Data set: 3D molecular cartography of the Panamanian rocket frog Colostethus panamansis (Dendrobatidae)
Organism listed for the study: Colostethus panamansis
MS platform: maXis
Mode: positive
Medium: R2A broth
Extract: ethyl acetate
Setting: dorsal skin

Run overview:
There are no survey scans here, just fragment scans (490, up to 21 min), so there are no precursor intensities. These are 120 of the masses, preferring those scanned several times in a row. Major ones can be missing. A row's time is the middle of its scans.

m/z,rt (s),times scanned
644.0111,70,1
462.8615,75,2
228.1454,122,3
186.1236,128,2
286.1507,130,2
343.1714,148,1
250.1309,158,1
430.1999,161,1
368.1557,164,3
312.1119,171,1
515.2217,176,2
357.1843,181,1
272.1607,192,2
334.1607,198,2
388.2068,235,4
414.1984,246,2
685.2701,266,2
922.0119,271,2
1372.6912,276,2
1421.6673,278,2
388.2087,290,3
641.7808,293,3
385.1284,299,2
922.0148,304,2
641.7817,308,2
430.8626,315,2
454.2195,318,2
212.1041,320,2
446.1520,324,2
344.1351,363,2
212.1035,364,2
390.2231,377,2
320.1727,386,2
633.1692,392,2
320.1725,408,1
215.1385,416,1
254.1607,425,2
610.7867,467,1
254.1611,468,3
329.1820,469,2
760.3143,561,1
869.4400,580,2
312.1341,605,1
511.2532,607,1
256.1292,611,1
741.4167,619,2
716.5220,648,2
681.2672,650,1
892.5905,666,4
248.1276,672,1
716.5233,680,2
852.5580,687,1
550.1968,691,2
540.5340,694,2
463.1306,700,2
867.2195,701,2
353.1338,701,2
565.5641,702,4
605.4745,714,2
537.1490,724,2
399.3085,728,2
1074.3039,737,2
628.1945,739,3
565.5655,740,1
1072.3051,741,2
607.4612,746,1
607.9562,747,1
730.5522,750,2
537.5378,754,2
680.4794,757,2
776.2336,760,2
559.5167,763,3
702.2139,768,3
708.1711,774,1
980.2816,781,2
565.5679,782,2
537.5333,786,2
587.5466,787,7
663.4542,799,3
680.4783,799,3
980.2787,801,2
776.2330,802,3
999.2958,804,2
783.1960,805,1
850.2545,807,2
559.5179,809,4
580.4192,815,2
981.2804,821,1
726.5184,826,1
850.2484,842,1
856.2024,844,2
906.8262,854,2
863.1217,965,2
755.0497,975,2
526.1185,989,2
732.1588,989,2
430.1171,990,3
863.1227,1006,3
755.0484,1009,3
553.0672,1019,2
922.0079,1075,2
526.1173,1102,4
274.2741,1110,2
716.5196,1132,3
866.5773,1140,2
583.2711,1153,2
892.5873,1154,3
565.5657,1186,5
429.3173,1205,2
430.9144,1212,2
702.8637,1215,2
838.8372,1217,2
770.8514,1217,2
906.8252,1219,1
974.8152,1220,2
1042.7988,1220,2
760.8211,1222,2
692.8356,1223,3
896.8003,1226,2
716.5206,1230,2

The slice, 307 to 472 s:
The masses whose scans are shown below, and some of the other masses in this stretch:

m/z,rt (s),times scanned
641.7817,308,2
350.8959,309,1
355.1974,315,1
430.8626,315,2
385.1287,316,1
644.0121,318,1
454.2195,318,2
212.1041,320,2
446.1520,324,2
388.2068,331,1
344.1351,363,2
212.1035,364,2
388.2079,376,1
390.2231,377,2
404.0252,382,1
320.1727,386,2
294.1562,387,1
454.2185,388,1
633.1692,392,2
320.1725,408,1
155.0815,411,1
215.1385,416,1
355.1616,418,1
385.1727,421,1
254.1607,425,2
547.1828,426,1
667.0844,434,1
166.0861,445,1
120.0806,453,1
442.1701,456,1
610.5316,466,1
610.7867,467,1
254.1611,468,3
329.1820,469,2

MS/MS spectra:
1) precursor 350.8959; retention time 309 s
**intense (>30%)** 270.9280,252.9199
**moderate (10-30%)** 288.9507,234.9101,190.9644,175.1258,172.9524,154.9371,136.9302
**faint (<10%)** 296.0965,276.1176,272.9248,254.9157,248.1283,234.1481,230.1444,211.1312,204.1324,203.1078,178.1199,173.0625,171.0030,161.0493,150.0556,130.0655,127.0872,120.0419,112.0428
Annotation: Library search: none. No formula scored well. Mass differences fit HPO3 to 270.9280, H3PO4 to 252.9199.

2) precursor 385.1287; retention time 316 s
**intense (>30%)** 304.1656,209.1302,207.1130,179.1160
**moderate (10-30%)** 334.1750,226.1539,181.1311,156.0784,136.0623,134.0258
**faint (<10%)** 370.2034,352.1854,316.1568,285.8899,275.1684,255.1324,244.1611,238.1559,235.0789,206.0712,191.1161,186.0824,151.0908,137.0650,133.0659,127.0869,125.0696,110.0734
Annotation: Peaks explained: 226.1539 C11H20N3O2+, 207.1130 C11H15N2O2+. [M+H]+ of C14H20N6O5S, probably S-adenosylhomocysteine, Nc1ncnc2c1ncn2C1OC(CSCCC(N)C(=O)O)C(O)C1O. (p = 0.70).
Ranked candidates for C14H20N6O5S [M+H]+: S-adenosylhomocysteine, Nc1ncnc2c1ncn2C1OC(CSCCC(N)C(=O)O)C(O)C1O: 0.70; other: 0.30

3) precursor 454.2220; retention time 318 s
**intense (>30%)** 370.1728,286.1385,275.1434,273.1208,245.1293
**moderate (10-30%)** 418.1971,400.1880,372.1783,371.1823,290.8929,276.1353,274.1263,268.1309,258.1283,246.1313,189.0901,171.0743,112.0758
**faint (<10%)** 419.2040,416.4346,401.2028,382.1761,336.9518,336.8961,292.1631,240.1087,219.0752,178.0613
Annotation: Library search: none. No formula scored well. Mass differences fit 2 H2O to 418.1971, 3 H2O to 400.1880.

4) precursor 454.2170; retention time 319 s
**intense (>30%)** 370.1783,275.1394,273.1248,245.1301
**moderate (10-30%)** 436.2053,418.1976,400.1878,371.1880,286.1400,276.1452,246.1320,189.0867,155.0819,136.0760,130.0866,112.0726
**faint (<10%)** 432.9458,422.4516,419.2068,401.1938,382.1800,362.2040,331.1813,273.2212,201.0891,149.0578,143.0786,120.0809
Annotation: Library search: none. Ranked ion formulas (unconfirmed): C21H32N3O8+, score 0.32. Mass differences fit H2O to 436.2053, 2 H2O to 418.1976, 3 H2O to 400.1878.

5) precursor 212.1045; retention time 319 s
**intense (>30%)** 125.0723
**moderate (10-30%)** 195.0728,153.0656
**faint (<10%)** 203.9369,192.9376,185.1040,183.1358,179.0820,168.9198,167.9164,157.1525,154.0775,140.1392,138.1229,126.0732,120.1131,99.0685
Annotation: C9H14N3O3+; most likely C9H13N3O3 as [M+H]+. No structure assigned. A better scan would help confirm this. (p = 0.71)

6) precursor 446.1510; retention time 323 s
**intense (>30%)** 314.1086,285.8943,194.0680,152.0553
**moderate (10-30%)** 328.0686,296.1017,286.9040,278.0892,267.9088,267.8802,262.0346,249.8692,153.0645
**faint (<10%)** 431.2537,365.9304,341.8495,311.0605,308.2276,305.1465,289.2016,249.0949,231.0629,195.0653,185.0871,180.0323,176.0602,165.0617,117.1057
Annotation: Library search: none. No formula scored well. Mass differences fit C5H8O4 to 314.1086.

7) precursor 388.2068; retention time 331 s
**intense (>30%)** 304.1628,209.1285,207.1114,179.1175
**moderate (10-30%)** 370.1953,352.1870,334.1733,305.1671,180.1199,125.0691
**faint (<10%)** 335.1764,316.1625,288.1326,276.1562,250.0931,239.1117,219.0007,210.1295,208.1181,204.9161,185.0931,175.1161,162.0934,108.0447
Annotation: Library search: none. No formula scored well. Mass differences fit H2O to 370.1953, 2 H2O to 352.1870, 3 H2O to 334.1733.

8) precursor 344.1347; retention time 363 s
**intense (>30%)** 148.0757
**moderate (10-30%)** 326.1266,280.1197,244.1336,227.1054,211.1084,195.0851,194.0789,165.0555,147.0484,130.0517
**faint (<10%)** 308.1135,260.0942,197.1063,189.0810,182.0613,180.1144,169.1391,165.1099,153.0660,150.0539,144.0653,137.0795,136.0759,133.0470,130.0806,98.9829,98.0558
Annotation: Assigned product ions: 280.1197 C14H18NO5+, 165.0555 C9H9O3+, 148.0757 C9H10NO+. Ion formula probably C15H22NO8+. (p = 0.54).
Ranked candidates for C15H21NO8 [M+H]+: N-(1-deoxy-fructopyranos-1-yl)-tyrosine betaine, O=C(O)C(Cc1ccc(O)cc1)NCC1(O)OCC(O)C(O)C1O: 0.13; N-Fructosyl tyrosine, O=C(O)C(Cc1ccc(O)cc1)NCC1(O)OC(CO)C(O)C1O: 0.07; other: 0.80

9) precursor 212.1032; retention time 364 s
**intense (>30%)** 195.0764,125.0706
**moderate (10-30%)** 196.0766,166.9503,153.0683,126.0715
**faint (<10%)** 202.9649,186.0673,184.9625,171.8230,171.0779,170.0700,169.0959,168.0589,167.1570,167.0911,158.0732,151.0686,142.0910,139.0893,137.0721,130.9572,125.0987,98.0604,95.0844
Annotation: C9H14N3O3+; most likely C9H13N3O3 as [M+H]+. No structure assigned. (p = 0.77)

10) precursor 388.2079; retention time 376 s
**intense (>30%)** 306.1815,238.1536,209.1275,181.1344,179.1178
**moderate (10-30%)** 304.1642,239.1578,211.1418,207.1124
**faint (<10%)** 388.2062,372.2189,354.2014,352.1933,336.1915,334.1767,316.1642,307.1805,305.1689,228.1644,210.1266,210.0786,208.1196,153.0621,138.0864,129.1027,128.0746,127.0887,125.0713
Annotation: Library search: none. Ranked ion formulas (unconfirmed): C17H30N3O7+, score 0.16.

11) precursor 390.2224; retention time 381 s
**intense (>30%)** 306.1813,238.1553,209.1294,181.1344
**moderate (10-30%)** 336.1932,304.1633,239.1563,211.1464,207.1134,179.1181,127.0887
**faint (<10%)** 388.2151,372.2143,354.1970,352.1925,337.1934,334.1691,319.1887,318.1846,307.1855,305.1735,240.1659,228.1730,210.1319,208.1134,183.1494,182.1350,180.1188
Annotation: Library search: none. Ranked ion formulas (unconfirmed): C17H32N3O7+, score 0.51. If right, neutral C17H31N3O7, [M+H]+. If C17H32N3O7+: assigned product ions: 238.1553 C12H20N3O2+, 209.1294 C11H17N2O2+. Mass differences fit 3 H2O to 336.1932.

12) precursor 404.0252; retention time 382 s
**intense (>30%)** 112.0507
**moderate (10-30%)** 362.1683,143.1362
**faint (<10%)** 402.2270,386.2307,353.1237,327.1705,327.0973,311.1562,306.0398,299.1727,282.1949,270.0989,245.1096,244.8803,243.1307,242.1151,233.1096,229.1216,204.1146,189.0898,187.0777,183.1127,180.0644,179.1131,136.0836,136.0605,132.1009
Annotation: Assigned ions: 183.1127 C9H15N2O2+, 180.0644 C9H10NO3+. Ion formula probably C9H16N3O11P2+. (p = 0.69).
Ranked candidates for C9H15N3O11P2 [M+H]+: Cytidine 5'-diphosphate, N=c1ccn(C2OC(COP(=O)(O)OP(=O)(O)O)C(O)C2O)c(O)n1: 0.32; other: 0.68

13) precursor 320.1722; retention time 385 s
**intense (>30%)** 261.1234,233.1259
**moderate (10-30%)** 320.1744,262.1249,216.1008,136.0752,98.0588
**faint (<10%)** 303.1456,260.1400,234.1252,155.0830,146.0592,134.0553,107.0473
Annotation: Assigned ions: 261.1234 C14H17N2O3+, 233.1259 C13H17N2O2+, 216.1008 C13H14NO2+, 136.0752 C8H10NO+. [M+H]+ of C15H21N5O3; a weak lead is N=C(N)NCCCC1NC(=O)C(Cc2ccc(O)cc2)NC1=O or something close to it. (p = 0.65)

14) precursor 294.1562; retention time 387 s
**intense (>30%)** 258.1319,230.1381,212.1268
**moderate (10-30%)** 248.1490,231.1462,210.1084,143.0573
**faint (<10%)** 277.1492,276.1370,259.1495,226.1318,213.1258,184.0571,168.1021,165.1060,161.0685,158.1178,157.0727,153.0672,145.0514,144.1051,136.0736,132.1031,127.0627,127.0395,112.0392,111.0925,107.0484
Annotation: Peaks explained: 258.1319 C12H20NO5+, 248.1490 C11H22NO5+, 230.1381 C11H20NO4+, 212.1268 C11H18NO3+. C12H24NO7+; most likely C12H23NO7 as [M+H]+. No structure assigned. (p = 0.95).
Ranked candidates for C12H23NO7 [M+H]+: CC(C)CC(NC(C=O)C(O)C(O)C(O)CO)C(=O)O: 0.06; CC(C)CC(NCC(=O)C(O)C(O)C(O)CO)C(=O)O: 0.05; other: 0.89

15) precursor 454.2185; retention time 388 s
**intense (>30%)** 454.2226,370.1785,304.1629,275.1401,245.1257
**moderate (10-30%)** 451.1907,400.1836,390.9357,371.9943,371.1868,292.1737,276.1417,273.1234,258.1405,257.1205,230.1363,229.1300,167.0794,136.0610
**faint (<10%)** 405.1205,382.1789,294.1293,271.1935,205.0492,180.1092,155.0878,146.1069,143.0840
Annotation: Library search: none. No formula scored well. Mass differences fit 3 H2O to 400.1836.

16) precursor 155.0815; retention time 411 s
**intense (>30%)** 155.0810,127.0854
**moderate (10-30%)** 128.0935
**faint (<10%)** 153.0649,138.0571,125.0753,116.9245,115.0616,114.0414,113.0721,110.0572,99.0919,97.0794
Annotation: Fragments: 127.0854 C6H11N2O+, 113.0721 C5H9N2O+, 99.0919 C5H11N2+. [M+H]+ of C7H10N2O2; probably Cyclo-prolylglycine, O=C1NCC(=O)N2CCCC12 or a near isomer. (p = 0.85)

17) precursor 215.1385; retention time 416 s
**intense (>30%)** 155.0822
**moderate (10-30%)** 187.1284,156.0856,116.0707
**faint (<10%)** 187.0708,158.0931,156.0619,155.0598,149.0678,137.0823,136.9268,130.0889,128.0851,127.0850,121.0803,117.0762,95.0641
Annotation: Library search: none. Ranked ion formulas (unconfirmed): C10H19N2O3+, score 0.21. By mass alone: 116.0707 C5H10NO2+.

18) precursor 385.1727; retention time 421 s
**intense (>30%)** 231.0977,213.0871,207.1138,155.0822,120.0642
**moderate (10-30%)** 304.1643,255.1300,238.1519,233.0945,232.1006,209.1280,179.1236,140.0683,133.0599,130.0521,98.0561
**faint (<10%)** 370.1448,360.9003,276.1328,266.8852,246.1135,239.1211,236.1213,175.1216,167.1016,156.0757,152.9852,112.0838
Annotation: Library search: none. No formula scored well. By mass alone: 120.0642 C4H10NO3+.

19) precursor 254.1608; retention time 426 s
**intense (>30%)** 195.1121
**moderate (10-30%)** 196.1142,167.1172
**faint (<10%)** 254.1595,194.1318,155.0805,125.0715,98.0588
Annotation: Fragment formulas: 195.1121 C10H15N2O2+, 167.1172 C9H15N2O+, 125.0715 C6H9N2O+. [M+H]+ of C11H19N5O2; a weak lead is Verpacamide A, NC(N)=NCCCC1NC(=O)C2CCCN2C1=O or something close to it. (p = 0.51).
Ranked candidates for C11H19N5O2 [M+H]+: Verpacamide A, NC(N)=NCCCC1NC(=O)C2CCCN2C1=O: 0.45; other: 0.55

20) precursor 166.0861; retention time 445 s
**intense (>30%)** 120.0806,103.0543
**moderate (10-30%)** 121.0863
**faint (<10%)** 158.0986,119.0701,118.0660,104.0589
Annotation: Fragments: 120.0806 C8H10N+, 103.0543 C8H7+. [M+H]+ of C9H11NO2; best candidate, uncertain: Phenylalanine, NC(Cc1ccccc1)C(=O)O. (p = 0.61).
Ranked candidates for C9H11NO2 [M+H]+: Phenylalanine, NC(Cc1ccccc1)C(=O)O: 0.61; other: 0.39

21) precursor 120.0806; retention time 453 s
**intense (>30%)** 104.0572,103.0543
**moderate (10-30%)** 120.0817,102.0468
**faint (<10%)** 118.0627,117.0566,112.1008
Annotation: Composition C8H10N+; not identified further. (p = 1.00)

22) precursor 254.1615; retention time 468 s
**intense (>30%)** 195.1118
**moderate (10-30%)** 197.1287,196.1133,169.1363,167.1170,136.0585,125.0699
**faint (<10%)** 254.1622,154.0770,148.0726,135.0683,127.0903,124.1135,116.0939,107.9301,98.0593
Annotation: Fragment formulas: 197.1287 C10H17N2O2+, 195.1118 C10H15N2O2+, 167.1170 C9H15N2O+, 125.0699 C6H9N2O+. [M+H]+ of C11H19N5O2; a weak lead is Verpacamide A, NC(N)=NCCCC1NC(=O)C2CCCN2C1=O or something close to it. (p = 0.62)

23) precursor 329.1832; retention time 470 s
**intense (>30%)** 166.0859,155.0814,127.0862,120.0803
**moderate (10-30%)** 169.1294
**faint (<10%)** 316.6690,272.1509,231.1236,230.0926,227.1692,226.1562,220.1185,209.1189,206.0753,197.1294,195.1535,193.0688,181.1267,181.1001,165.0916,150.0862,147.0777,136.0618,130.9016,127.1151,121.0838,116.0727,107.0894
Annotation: C14H25N4O5+; most likely C14H24N4O5 as [M+H]+. No structure assigned. A better scan would help confirm this. (p = 0.86).
Ranked candidates for C14H24N4O5 [M+H]+: CC(C)C(NC(=O)C1CCCN1C(=O)CN)C(=O)NCC(=O)O (in silico): 0.14; other: 0.86

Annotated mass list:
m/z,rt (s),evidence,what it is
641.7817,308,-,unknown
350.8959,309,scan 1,unknown
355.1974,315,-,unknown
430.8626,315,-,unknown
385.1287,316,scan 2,"likely S-adenosylhomocysteine, C14H20N6O5S [M+H]+"
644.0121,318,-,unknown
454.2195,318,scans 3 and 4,unknown
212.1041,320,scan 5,probably C9H13N3O3 [M+H]+
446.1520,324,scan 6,unknown
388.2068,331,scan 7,unknown
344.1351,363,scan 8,tentatively C15H22NO8+
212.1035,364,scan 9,probably C9H13N3O3 [M+H]+
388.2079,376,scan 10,unknown
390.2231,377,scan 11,unknown
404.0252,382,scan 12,tentatively C9H16N3O11P2+
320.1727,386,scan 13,"tentatively N=C(N)NCCCC1NC(=O)C(Cc2ccc(O)cc2)NC1=O or an isomer, C15H21N5O3 [M+H]+"
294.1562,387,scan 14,probably C12H23NO7 [M+H]+
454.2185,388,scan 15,unknown
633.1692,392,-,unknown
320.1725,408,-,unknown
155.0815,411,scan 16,"likely Cyclo-prolylglycine or an isomer, C7H10N2O2 [M+H]+"
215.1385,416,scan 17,unknown
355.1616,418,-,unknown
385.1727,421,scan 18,unknown
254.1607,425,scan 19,"tentatively Verpacamide A or an isomer, C11H19N5O2 [M+H]+"
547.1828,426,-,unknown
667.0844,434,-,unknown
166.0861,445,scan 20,"tentatively Phenylalanine, C9H11NO2 [M+H]+"
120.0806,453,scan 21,C8H10N+
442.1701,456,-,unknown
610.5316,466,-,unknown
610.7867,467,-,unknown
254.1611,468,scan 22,"tentatively Verpacamide A or an isomer, C11H19N5O2 [M+H]+"
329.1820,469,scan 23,probably C14H24N4O5 [M+H]+